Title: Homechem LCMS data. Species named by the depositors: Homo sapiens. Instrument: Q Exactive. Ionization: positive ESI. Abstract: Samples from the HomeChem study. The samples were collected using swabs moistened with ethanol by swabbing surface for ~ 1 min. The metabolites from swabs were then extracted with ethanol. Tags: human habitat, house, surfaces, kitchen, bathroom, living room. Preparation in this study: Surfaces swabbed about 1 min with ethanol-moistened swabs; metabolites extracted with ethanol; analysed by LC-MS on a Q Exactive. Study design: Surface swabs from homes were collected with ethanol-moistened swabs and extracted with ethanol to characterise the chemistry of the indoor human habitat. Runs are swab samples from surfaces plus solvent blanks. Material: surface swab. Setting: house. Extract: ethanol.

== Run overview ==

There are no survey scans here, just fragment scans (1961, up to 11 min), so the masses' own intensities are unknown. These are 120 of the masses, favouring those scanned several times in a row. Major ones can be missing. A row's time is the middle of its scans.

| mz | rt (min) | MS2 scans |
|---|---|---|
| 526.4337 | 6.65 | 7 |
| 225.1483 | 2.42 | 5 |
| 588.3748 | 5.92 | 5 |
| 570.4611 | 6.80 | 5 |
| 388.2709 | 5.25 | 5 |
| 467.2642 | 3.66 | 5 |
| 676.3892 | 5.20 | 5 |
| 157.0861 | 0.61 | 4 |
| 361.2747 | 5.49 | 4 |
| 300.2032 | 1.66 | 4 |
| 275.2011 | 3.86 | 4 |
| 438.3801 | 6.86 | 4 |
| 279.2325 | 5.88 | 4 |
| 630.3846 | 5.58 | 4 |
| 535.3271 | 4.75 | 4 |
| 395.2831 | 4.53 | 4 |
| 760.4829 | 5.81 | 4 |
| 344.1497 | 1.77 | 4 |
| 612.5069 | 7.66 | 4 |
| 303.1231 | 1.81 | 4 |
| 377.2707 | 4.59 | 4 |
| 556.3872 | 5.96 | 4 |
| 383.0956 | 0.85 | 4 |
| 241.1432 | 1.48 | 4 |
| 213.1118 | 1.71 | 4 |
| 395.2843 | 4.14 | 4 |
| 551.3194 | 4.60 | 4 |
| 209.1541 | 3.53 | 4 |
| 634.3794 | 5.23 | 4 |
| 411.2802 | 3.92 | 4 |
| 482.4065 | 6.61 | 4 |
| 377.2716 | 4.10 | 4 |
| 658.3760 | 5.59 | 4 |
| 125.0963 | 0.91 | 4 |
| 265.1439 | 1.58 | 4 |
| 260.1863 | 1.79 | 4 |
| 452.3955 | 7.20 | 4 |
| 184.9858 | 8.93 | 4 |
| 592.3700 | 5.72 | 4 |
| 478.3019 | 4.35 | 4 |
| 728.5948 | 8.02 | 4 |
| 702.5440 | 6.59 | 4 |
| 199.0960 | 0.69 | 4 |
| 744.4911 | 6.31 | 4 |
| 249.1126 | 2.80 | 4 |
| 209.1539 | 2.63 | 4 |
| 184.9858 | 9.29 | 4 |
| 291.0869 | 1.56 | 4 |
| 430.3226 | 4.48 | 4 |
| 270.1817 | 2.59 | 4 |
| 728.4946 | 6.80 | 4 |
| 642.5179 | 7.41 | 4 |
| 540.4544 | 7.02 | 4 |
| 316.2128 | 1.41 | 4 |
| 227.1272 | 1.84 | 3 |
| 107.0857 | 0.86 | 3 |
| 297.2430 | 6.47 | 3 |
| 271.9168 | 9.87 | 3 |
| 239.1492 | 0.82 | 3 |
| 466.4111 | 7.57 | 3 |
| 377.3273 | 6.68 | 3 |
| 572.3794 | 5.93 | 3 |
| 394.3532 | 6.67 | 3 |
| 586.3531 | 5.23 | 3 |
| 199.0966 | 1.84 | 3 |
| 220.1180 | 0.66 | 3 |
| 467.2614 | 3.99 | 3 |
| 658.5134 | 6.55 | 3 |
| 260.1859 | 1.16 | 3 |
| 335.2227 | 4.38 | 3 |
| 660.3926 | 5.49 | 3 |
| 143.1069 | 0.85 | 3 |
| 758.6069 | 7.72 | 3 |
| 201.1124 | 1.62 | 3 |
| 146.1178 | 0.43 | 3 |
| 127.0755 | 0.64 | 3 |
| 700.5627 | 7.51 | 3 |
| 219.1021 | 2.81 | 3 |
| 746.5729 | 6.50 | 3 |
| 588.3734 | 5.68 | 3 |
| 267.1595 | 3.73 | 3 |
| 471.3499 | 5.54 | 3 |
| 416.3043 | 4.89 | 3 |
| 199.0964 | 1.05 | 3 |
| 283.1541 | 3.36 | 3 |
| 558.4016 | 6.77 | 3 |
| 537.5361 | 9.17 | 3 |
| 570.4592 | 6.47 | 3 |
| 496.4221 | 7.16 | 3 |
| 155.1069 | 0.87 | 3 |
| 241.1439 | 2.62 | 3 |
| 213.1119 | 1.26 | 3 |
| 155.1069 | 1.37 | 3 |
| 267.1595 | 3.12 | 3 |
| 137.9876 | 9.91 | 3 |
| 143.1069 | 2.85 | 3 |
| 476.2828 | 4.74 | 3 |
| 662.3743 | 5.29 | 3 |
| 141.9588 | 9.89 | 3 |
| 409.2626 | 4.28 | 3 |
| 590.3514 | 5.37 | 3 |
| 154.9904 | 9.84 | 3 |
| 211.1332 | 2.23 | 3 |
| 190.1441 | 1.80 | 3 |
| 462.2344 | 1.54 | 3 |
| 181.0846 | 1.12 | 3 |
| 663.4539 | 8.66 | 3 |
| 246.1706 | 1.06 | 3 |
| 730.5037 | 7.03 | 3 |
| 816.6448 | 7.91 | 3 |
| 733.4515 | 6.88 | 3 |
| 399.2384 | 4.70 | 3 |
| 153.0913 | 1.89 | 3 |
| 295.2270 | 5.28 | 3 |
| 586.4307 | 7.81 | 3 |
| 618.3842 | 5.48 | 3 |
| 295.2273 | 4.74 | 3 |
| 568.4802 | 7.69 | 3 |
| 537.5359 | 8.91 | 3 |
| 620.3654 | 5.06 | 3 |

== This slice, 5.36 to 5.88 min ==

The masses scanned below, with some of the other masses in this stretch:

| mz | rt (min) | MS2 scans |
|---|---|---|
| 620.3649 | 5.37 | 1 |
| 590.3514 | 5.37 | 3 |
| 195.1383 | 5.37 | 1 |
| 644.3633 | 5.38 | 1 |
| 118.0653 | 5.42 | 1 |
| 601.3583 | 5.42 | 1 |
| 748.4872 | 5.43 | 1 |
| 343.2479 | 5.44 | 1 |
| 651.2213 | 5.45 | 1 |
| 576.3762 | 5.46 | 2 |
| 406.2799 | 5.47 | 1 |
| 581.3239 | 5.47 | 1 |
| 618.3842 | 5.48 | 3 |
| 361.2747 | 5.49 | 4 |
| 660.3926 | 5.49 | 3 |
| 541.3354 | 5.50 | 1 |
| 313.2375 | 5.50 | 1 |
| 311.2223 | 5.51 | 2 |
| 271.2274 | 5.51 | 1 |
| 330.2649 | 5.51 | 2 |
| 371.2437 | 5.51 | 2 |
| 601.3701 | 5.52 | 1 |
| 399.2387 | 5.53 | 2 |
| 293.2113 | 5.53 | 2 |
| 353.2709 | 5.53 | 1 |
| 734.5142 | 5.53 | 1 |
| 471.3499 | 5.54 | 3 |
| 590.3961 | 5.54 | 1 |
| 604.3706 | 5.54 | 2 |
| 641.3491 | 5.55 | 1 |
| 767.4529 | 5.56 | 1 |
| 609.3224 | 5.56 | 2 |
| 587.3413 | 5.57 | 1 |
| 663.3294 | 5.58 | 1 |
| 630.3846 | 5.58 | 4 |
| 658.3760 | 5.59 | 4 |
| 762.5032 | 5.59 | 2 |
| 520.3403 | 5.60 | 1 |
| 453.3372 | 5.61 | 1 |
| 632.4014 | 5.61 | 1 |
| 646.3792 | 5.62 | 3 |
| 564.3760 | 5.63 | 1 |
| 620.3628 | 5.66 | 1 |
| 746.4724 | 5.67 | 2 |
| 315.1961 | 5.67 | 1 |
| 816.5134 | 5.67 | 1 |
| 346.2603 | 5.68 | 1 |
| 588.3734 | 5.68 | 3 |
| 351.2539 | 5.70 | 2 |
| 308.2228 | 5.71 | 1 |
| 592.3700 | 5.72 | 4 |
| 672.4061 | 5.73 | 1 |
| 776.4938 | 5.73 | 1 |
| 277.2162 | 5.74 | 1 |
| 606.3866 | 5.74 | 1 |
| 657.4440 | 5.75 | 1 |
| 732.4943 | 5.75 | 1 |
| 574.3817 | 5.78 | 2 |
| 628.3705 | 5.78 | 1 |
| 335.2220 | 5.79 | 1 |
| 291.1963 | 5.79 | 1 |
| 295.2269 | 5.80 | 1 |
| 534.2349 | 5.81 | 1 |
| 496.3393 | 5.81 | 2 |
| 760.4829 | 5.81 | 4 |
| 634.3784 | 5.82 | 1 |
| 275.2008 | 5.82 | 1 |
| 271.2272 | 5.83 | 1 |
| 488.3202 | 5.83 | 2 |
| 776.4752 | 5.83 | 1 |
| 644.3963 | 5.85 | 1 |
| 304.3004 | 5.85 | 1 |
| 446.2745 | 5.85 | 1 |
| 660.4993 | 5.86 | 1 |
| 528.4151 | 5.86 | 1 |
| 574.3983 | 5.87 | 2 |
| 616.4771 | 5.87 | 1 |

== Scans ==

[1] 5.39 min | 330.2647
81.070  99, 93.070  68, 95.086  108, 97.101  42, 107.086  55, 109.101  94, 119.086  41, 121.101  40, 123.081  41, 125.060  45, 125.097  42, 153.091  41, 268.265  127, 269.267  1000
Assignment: C18H36NO4+; most likely C18H32O4 as [M+NH4]+. No structure assigned. Some main peaks are unassigned, so the spectrum may be mixed.

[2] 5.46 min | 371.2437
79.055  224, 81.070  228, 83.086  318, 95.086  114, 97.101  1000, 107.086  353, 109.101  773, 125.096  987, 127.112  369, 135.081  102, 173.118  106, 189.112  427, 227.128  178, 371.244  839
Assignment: Best ion formula, uncertain: C20H35O6+.
Annotated peaks:
  371.244: C20H35O6+ (precursor)
  227.128: C12H19O4+
  189.112: C9H17O4+
  173.118: C9H17O3+
  127.112: C8H15O+
  109.101: C8H13+
  107.086: C8H11+
  97.101: C7H13+
  95.086: C7H11+
  83.086: C6H11+
  81.070: C6H9+
  79.055: C6H7+

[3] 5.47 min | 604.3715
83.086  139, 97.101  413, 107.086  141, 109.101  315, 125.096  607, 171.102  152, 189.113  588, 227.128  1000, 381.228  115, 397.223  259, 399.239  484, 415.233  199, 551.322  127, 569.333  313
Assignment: Best ion formula, uncertain: C30H54NO11+.
Annotated peaks:
  569.333: C30H49O10+
  551.322: C30H47O9+
  415.233: C21H35O8+
  399.239: C21H35O7+
  397.223: C21H33O7+
  381.228: C21H33O6+
  227.128: C12H19O4+
  189.113: C9H17O4+
  171.102: C9H15O3+
  109.101: C8H13+
  107.086: C8H11+
  97.101: C7H13+
  83.086: C6H11+

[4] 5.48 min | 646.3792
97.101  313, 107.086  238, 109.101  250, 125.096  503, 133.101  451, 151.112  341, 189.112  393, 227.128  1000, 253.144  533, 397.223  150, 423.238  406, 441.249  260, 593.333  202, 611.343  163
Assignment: Mass differences fit H2O + NH3 to 611.343. Small ions: 151.112 C10H15O+, 133.101 C10H13+, 109.101 C8H13+, 107.086 C8H11+, 97.101 C7H13+. Ranked ion formulas (unconfirmed): C32H56NO12+ 0.27. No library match.

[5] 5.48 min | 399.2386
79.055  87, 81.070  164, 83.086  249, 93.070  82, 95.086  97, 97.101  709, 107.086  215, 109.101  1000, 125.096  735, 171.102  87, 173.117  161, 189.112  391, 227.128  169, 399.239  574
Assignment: Ion formula C21H35O7+; adduct and structure open. May be an in-source fragment.
Annotated peaks:
  399.239: C21H35O7+ (precursor)
  227.128: C12H19O4+
  189.112: C9H17O4+
  173.117: C9H17O3+
  171.102: C9H15O3+
  109.101: C8H13+
  107.086: C8H11+
  97.101: C7H13+
  95.086: C7H11+
  93.070: C7H9+
  83.086: C6H11+
  81.070: C6H9+
  79.055: C6H7+

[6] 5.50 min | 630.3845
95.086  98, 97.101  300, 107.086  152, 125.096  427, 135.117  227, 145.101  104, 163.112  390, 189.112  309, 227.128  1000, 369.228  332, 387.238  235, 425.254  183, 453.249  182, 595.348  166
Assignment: C32H56NO11+; most likely C32H52O11 as [M+NH4]+. No structure assigned.
Annotated peaks:
  595.348: C32H51O10+
  453.249: C24H37O8+
  425.254: C23H37O7+
  387.238: C20H35O7+
  369.228: C20H33O6+
  227.128: C12H19O4+
  189.112: C9H17O4+
  163.112: C11H15O+
  145.101: C11H13+
  135.117: C10H15+
  107.086: C8H11+
  97.101: C7H13+
  95.086: C7H11+

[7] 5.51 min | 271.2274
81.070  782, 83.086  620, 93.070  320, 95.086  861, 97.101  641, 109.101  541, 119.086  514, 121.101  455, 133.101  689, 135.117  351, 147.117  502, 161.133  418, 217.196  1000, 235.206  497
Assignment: Level 3: related to the [M+H]+ ion of 12-Hydroxy lauric acid, O=C(O)CCCCCCCCCCCO, with +C4H6 (+54.0470 Da). Likely C16H30O3, observed as [M+H]+. The link is tentative.
Annotated peaks:
  235.206: C16H27O+
  217.196: C16H25+
  147.117: C11H15+
  135.117: C10H15+
  133.101: C10H13+
  109.101: C8H13+
  97.101: C7H13+
  95.086: C7H11+
  93.070: C7H9+
  83.086: C6H11+
  81.070: C6H9+

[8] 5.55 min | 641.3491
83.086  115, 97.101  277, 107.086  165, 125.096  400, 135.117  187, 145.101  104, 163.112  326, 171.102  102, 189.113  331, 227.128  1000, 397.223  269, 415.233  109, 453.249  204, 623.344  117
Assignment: Small ions: 171.102 C9H15O3+, 163.112 C11H15O+, 145.101 C11H13+, 135.117 C10H15+, 107.086 C8H11+, 97.101 C7H13+, 83.086 C6H11+. Ranked ion formulas (unconfirmed): C31H54NaO12+ 0.12. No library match.

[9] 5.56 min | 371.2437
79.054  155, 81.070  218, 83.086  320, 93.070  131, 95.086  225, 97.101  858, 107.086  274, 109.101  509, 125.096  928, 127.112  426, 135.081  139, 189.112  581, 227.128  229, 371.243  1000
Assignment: C20H35O6+; most likely C20H34O6 as [M+H]+. No structure assigned.
Annotated peaks:
  371.243: C20H35O6+ (precursor)
  227.128: C12H19O4+
  189.112: C9H17O4+
  127.112: C8H15O+
  109.101: C8H13+
  107.086: C8H11+
  97.101: C7H13+
  95.086: C7H11+
  93.070: C7H9+
  83.086: C6H11+
  81.070: C6H9+
  79.054: C6H7+

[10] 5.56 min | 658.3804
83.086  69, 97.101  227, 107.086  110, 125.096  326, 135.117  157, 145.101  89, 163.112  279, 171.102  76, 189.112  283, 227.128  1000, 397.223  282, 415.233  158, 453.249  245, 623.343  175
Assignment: C33H56NO12+; most likely C33H52O12 as [M+NH4]+. No structure assigned. A better scan would help confirm this.
Annotated peaks:
  623.343: C33H51O11+
  453.249: C24H37O8+
  415.233: C21H35O8+
  397.223: C21H33O7+
  227.128: C12H19O4+
  189.112: C9H17O4+
  171.102: C9H15O3+
  163.112: C11H15O+
  145.101: C11H13+
  135.117: C10H15+
  107.086: C8H11+
  97.101: C7H13+
  83.086: C6H11+

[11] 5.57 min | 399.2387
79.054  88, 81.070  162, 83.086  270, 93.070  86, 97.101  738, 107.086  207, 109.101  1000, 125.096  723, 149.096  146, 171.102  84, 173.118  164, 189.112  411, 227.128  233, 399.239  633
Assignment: Ion formula C21H35O7+; adduct and structure open. May be an in-source fragment.
Annotated peaks:
  399.239: C21H35O7+ (precursor)
  227.128: C12H19O4+
  189.112: C9H17O4+
  173.118: C9H17O3+
  171.102: C9H15O3+
  149.096: C10H13O+
  109.101: C8H13+
  107.086: C8H11+
  97.101: C7H13+
  93.070: C7H9+
  83.086: C6H11+
  81.070: C6H9+
  79.054: C6H7+

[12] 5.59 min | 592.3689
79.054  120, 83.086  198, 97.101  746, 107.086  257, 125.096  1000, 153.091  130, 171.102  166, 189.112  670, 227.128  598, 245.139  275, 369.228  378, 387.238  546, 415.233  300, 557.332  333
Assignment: C29H54NO11+; most likely C29H50O11 as [M+NH4]+. No structure assigned.
Annotated peaks:
  557.332: C29H49O10+
  415.233: C21H35O8+
  387.238: C20H35O7+
  369.228: C20H33O6+
  245.139: C12H21O5+
  227.128: C12H19O4+
  189.112: C9H17O4+
  171.102: C9H15O3+
  153.091: C9H13O2+
  107.086: C8H11+
  97.101: C7H13+
  83.086: C6H11+
  79.054: C6H7+

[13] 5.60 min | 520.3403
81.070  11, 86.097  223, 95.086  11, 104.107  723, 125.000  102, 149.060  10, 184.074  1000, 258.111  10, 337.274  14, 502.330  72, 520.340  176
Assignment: LPC 18:2, C26H50NO7P, [M+H]+; lysophosphatidylcholine by its class-specific fragments.
Annotated peaks:
  520.340: C26H51NO7P+ (precursor)
  502.330: C26H49NO6P+
  184.074: C5H15NO4P+
  125.000: C2H6O4P+
  104.107: C5H14NO+
  86.097: C5H12N+

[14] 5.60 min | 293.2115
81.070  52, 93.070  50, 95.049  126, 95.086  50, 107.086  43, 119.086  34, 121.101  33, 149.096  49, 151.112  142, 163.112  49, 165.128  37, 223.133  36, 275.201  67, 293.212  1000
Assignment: Ion formula C18H29O3+; adduct and structure open.
Annotated peaks:
  293.212: C18H29O3+ (precursor)
  275.201: C18H27O2+
  223.133: C13H19O3+
  165.128: C11H17O+
  163.112: C11H15O+
  151.112: C10H15O+
  149.096: C10H13O+
  119.086: C9H11+
  107.086: C8H11+
  95.086: C7H11+
  95.049: C6H7O+
  93.070: C7H9+
  81.070: C6H9+

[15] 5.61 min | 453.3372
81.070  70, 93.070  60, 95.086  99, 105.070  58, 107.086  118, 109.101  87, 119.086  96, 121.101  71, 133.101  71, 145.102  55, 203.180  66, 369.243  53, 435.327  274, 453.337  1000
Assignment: Ion formula C30H45O3+; adduct and structure open.
Annotated peaks:
  453.337: C30H45O3+ (precursor)
  435.327: C30H43O2+
  369.243: C24H33O3+
  203.180: C15H23+
  145.102: C11H13+
  133.101: C10H13+
  119.086: C9H11+
  109.101: C8H13+
  107.086: C8H11+
  105.070: C8H9+
  95.086: C7H11+
  93.070: C7H9+
  81.070: C6H9+

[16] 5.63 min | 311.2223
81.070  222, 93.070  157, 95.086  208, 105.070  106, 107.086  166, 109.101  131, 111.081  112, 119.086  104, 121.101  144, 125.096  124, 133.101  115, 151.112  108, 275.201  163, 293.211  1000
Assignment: Ion formula C18H31O4+; adduct and structure open.
Annotated peaks:
  293.211: C18H29O3+
  275.201: C18H27O2+
  151.112: C10H15O+
  133.101: C10H13+
  119.086: C9H11+
  111.081: C7H11O+
  109.101: C8H13+
  107.086: C8H11+
  105.070: C8H9+
  95.086: C7H11+
  93.070: C7H9+
  81.070: C6H9+

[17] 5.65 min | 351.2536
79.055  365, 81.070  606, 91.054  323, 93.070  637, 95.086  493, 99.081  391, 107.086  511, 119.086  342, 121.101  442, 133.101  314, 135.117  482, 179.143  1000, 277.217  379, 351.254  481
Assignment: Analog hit: FA 18:3;O | [M+H]+ | delta +56.0262 | +C3H4O. Likely C21H34O4, observed as [M+H]+. The scaffold is a hypothesis.
Annotated peaks:
  351.254: C21H35O4+ (precursor)
  277.217: C18H29O2+
  179.143: C12H19O+
  135.117: C10H15+
  133.101: C10H13+
  119.086: C9H11+
  107.086: C8H11+
  99.081: C6H11O+
  95.086: C7H11+
  93.070: C7H9+
  91.054: C7H7+
  81.070: C6H9+
  79.055: C6H7+

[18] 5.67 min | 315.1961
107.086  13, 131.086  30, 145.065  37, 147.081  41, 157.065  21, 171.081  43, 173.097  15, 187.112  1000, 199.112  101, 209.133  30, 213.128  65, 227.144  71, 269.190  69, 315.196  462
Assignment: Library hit: 1,4a-dimethyl-9-oxo-7-propan-2-yl-3,4,10,10a-tetrahydro-2H-phenanthrene-1-carboxylic acid; C20H26O3; [M+H]+; CC(C)c1ccc2c(c1)C(=O)CC1C(C)(C(=O)O)CCCC21C.
Annotated peaks:
  315.196: C20H27O3+ (precursor)
  269.190: C19H25O+
  227.144: C16H19O+
  213.128: C15H17O+
  209.133: C16H17+
  199.112: C14H15O+
  187.112: C13H15O+
  173.097: C12H13O+
  171.081: C12H11O+
  147.081: C10H11O+
  145.065: C10H9O+
  131.086: C10H11+

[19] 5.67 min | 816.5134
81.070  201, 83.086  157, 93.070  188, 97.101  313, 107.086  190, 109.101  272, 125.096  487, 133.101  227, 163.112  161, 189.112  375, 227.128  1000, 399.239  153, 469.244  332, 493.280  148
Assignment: Best ion formula, uncertain: C42H74NO14+.
Annotated peaks:
  493.280: C27H41O8+
  469.244: C24H37O9+
  399.239: C21H35O7+
  227.128: C12H19O4+
  189.112: C9H17O4+
  163.112: C11H15O+
  133.101: C10H13+
  109.101: C8H13+
  107.086: C8H11+
  97.101: C7H13+
  93.070: C7H9+
  83.086: C6H11+
  81.070: C6H9+

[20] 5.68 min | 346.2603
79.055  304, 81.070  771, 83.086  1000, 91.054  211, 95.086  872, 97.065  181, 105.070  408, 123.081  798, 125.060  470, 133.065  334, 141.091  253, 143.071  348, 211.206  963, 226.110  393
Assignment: C18H36NO5+; most likely C18H32O5 as [M+NH4]+. No structure assigned.
Annotated peaks:
  211.206: C14H27O+
  143.071: C7H11O3+
  141.091: C8H13O2+
  133.065: C9H9O+
  125.060: C7H9O2+
  105.070: C8H9+
  97.065: C6H9O+
  95.086: C7H11+
  91.054: C7H7+
  83.086: C6H11+
  81.070: C6H9+
  79.055: C6H7+

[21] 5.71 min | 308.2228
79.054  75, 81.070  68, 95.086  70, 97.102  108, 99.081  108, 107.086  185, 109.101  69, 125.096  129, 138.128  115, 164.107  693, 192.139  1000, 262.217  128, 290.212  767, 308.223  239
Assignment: C18H30NO3+; most likely C18H29NO3 as [M+H]+. No structure assigned.
Annotated peaks:
  308.223: C18H30NO3+ (precursor)
  290.212: C18H28NO2+
  262.217: C17H28NO+
  192.139: C12H18NO+
  164.107: C10H14NO+
  138.128: C9H16N+
  109.101: C8H13+
  107.086: C8H11+
  99.081: C6H11O+
  97.102: C7H13+
  95.086: C7H11+
  81.070: C6H9+
  79.054: C6H7+
Ranked candidates for C18H29NO3 [M+H]+:
  CCCCCc1ccc(C(=O)CCCCCCCC(=O)O)[nH]1 (in silico) 0.19
  none of these 0.81

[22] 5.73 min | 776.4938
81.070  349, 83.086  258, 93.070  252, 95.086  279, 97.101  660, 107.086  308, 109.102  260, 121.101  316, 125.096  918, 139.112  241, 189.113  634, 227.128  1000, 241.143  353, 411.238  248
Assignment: Small ions: 139.112 C9H15O+, 109.102 C8H13+, 107.086 C8H11+, 97.101 C7H13+, 95.086 C7H11+, 93.070 C7H9+, 83.086 C6H11+, 81.070 C6H9+. Formula: undetermined. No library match.

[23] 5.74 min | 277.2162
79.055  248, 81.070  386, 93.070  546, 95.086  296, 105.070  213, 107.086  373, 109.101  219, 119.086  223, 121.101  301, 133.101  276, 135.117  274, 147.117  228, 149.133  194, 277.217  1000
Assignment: Ion formula C18H29O2+; adduct and structure open.
Annotated peaks:
  277.217: C18H29O2+ (precursor)
  149.133: C11H17+
  147.117: C11H15+
  135.117: C10H15+
  133.101: C10H13+
  119.086: C9H11+
  109.101: C8H13+
  107.086: C8H11+
  105.070: C8H9+
  95.086: C7H11+
  93.070: C7H9+
  81.070: C6H9+
  79.055: C6H7+

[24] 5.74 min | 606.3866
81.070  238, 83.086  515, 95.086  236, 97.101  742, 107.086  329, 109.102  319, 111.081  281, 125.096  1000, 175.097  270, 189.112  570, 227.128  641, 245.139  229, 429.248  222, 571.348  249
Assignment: C30H56NO11+; most likely C30H52O11 as [M+NH4]+. No structure assigned.
Annotated peaks:
  571.348: C30H51O10+
  429.248: C22H37O8+
  245.139: C12H21O5+
  227.128: C12H19O4+
  189.112: C9H17O4+
  175.097: C8H15O4+
  111.081: C7H11O+
  109.102: C8H13+
  107.086: C8H11+
  97.101: C7H13+
  95.086: C7H11+
  83.086: C6H11+
  81.070: C6H9+

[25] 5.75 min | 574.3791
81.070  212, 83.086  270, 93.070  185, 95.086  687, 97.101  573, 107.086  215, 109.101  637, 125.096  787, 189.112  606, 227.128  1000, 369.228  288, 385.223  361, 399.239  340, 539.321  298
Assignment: Best ion formula, uncertain: C27H52N5O8+. The call may need more than this one scan.
Annotated peaks:
  399.239: C21H35O7+
  385.223: C20H33O7+
  369.228: C20H33O6+
  227.128: C12H19O4+
  189.112: C9H17O4+
  109.101: C8H13+
  107.086: C8H11+
  97.101: C7H13+
  95.086: C7H11+
  93.070: C7H9+
  83.086: C6H11+
  81.070: C6H9+

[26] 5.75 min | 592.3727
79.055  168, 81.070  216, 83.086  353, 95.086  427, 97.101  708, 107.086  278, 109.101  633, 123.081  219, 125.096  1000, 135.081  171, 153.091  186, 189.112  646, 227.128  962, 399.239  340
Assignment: C29H54NO11+; most likely C29H50O11 as [M+NH4]+. No structure assigned.
Annotated peaks:
  399.239: C21H35O7+
  227.128: C12H19O4+
  189.112: C9H17O4+
  153.091: C9H13O2+
  109.101: C8H13+
  107.086: C8H11+
  97.101: C7H13+
  95.086: C7H11+
  83.086: C6H11+
  81.070: C6H9+
  79.055: C6H7+

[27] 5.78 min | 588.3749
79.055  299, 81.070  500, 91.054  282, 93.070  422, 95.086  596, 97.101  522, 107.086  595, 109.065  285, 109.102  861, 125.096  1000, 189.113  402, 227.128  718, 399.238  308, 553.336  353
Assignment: Ion formula C30H54NO10+; adduct and structure open. Another ion of the same compound would help confirm this.
Annotated peaks:
  553.336: C30H49O9+
  399.238: C21H35O7+
  227.128: C12H19O4+
  189.113: C9H17O4+
  109.102: C8H13+
  109.065: C7H9O+
  107.086: C8H11+
  97.101: C7H13+
  95.086: C7H11+
  93.070: C7H9+
  91.054: C7H7+
  81.070: C6H9+
  79.055: C6H7+

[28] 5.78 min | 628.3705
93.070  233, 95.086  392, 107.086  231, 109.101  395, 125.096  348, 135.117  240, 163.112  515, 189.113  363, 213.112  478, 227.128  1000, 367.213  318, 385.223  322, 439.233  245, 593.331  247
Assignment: Best ion formula, uncertain: C30H55NNaO11+. Another ion of the same compound would help confirm this.
Annotated peaks:
  439.233: C21H36NaO8+
  385.223: C20H33O7+
  367.213: C20H31O6+
  227.128: C12H19O4+
  213.112: C11H17O4+
  189.113: C9H17O4+
  163.112: C11H15O+
  135.117: C10H15+
  109.101: C8H13+
  107.086: C8H11+
  95.086: C7H11+
  93.070: C7H9+

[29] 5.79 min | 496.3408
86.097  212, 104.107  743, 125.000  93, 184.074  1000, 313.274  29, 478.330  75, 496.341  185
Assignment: Lipid: LPC 16:0 (C24H50NO7P, [M+H]+).
Annotated peaks:
  496.341: C24H51NO7P+ (precursor)
  478.330: C24H49NO6P+
  184.074: C5H15NO4P+
  125.000: C2H6O4P+
  104.107: C5H14NO+
  86.097: C5H12N+

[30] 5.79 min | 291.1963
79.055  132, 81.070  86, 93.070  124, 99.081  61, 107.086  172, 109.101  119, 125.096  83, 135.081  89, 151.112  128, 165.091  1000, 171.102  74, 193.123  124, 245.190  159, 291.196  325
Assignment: Ion formula C18H27O3+; adduct and structure open.
Annotated peaks:
  291.196: C18H27O3+ (precursor)
  245.190: C17H25O+
  193.123: C12H17O2+
  171.102: C9H15O3+
  165.091: C10H13O2+
  151.112: C10H15O+
  109.101: C8H13+
  107.086: C8H11+
  99.081: C6H11O+
  93.070: C7H9+
  81.070: C6H9+
  79.055: C6H7+

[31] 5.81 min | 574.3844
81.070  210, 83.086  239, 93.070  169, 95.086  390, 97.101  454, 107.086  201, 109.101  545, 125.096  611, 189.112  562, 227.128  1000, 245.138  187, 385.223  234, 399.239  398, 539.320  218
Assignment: Small ions: 109.101 C8H13+, 107.086 C8H11+, 97.101 C7H13+, 95.086 C7H11+, 93.070 C7H9+, 83.086 C6H11+, 81.070 C6H9+. Ranked ion formulas (unconfirmed): C28H58NNaO7P+ 0.08. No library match.

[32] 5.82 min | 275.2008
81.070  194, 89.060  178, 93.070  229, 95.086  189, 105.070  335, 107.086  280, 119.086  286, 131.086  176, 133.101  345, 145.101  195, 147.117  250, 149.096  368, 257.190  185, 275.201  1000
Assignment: Ion formula C18H27O2+; adduct and structure open.
Annotated peaks:
  275.201: C18H27O2+ (precursor)
  257.190: C18H25O+
  149.096: C10H13O+
  147.117: C11H15+
  145.101: C11H13+
  133.101: C10H13+
  131.086: C10H11+
  119.086: C9H11+
  107.086: C8H11+
  105.070: C8H9+
  95.086: C7H11+
  93.070: C7H9+
  81.070: C6H9+

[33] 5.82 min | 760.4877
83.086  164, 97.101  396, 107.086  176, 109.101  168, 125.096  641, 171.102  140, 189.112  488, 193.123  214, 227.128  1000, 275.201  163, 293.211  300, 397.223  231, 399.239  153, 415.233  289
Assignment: C39H70NO13+; most likely C39H66O13 as [M+NH4]+. No structure assigned.
Annotated peaks:
  415.233: C21H35O8+
  399.239: C21H35O7+
  397.223: C21H33O7+
  293.211: C18H29O3+
  275.201: C18H27O2+
  227.128: C12H19O4+
  193.123: C12H17O2+
  189.112: C9H17O4+
  171.102: C9H15O3+
  109.101: C8H13+
  107.086: C8H11+
  97.101: C7H13+
  83.086: C6H11+

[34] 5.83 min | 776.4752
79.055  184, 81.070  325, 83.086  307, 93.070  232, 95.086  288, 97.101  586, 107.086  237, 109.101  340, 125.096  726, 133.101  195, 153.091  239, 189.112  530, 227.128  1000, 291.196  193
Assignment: Best ion formula, uncertain: C37H71NNaO14+. Another ion of the same compound would help confirm this.
Annotated peaks:
  291.196: C18H27O3+
  227.128: C12H19O4+
  189.112: C9H17O4+
  153.091: C9H13O2+
  133.101: C10H13+
  109.101: C8H13+
  107.086: C8H11+
  97.101: C7H13+
  95.086: C7H11+
  93.070: C7H9+
  83.086: C6H11+
  81.070: C6H9+
  79.055: C6H7+

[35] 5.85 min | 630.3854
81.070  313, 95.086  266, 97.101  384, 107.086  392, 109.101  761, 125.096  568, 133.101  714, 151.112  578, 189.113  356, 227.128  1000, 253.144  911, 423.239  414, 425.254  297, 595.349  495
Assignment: Best ion formula, uncertain: C32H56NO11+. A better scan would help confirm this.
Annotated peaks:
  595.349: C32H51O10+
  425.254: C23H37O7+
  423.239: C23H35O7+
  253.144: C14H21O4+
  227.128: C12H19O4+
  189.113: C9H17O4+
  151.112: C10H15O+
  133.101: C10H13+
  109.101: C8H13+
  107.086: C8H11+
  97.101: C7H13+
  95.086: C7H11+
  81.070: C6H9+

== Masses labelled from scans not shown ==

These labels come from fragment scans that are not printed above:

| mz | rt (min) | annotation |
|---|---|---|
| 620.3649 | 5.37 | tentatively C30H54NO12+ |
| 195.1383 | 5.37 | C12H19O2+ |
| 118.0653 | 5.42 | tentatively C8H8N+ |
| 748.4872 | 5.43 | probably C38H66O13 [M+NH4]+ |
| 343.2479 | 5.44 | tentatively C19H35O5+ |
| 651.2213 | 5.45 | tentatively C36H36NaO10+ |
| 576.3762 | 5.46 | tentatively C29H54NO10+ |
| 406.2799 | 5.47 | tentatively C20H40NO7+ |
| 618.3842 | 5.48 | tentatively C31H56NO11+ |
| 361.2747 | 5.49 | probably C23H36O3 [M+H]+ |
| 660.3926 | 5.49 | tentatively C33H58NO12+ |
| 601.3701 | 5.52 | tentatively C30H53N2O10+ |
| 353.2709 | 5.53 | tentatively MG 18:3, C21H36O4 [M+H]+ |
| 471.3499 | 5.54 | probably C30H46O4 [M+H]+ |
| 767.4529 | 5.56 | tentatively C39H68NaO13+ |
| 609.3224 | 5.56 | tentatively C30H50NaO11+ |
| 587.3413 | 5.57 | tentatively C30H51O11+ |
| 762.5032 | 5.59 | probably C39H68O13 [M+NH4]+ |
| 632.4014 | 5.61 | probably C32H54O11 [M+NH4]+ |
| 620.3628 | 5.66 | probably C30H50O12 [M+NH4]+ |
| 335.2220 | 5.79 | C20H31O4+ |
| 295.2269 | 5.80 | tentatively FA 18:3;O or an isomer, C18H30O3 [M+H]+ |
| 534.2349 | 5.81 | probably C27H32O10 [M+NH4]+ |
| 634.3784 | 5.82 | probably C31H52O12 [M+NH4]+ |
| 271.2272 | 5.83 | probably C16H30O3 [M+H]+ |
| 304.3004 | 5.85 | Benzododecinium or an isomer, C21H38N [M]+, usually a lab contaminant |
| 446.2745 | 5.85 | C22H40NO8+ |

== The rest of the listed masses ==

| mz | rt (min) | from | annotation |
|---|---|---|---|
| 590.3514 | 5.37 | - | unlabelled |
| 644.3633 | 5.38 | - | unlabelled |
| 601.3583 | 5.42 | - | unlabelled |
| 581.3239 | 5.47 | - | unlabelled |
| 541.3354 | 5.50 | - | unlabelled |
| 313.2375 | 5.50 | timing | probably [M+H]+ of the molecule that gives 330.2649 (C18H32O4) |
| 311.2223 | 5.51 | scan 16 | C18H31O4+ |
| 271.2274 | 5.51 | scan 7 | probably C16H30O3 [M+H]+ |
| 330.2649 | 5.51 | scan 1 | probably C18H32O4 [M+NH4]+ (the spectrum may be mixed) |
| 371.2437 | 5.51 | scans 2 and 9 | probably C20H34O6 [M+H]+ |
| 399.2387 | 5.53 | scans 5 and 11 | C21H35O7+ |
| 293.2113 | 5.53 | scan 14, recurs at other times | C18H29O3+ (perhaps background, or a peak's tail) |
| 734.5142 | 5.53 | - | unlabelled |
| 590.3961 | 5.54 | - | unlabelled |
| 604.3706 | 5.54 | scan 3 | tentatively C30H54NO11+ |
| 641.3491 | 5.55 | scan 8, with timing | probably [M+H]+ of the molecule that gives 658.3760 (C33H52O12) |
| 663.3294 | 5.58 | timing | probably [M+Na]+ of the molecule that gives 658.3760 (C33H52O12) |
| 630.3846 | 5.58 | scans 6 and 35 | probably C32H52O11 [M+NH4]+ |
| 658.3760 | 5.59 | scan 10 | probably C33H52O12 [M+NH4]+ |
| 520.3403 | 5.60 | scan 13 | LPC 18:2, C26H50NO7P [M+H]+ |
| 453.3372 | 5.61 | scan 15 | C30H45O3+ |
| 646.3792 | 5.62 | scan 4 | unlabelled |
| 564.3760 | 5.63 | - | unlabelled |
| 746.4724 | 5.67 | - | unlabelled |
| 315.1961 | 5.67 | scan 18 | putatively 1,4a-dimethyl-9-oxo-7-propan-2-yl-3,4,10,10a-tetrahydro-2H-phenanthrene-1-carboxylic acid, C20H26O3 [M+H]+ |
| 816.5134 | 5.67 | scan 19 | tentatively C42H74NO14+ |
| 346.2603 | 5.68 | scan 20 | probably C18H32O5 [M+NH4]+ |
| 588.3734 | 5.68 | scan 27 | probably C30H54NO10+ |
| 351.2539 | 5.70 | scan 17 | probably C21H34O4 [M+H]+ |
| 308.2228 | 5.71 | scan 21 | probably C18H29NO3 [M+H]+ |
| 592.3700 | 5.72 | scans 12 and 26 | probably C29H50O11 [M+NH4]+, in a PEG-type series, so probably a contaminant |
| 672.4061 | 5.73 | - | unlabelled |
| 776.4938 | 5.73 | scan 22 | unlabelled |
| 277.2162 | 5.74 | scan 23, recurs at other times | C18H29O2+ (perhaps background, or a peak's tail) |
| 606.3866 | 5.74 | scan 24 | probably C30H52O11 [M+NH4]+ |
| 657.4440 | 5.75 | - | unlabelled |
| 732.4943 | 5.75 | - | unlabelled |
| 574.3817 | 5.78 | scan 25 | tentatively C27H52N5O8+ |
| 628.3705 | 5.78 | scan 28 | tentatively C30H55NNaO11+ |
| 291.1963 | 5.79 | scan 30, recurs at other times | C18H27O3+ (perhaps background, or a peak's tail) |
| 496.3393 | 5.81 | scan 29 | LPC 16:0, C24H50NO7P [M+H]+ |
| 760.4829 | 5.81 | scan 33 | probably C39H66O13 [M+NH4]+ |
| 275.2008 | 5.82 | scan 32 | C18H27O2+ |
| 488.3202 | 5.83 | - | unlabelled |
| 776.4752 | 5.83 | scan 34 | tentatively C37H71NNaO14+ |
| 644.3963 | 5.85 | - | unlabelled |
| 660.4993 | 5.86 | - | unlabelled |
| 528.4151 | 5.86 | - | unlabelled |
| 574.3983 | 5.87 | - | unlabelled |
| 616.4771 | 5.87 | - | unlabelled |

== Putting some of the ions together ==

- At 5.51 min, 2 masses probably come from one molecule, C18H32O4: 330.2649 [M+NH4]+ and 313.2375 [M+H]+.
- At 5.59 min, 3 masses probably come from one molecule, C33H52O12: 658.3760 [M+NH4]+, 641.3491 [M+H]+ and 663.3294 [M+Na]+.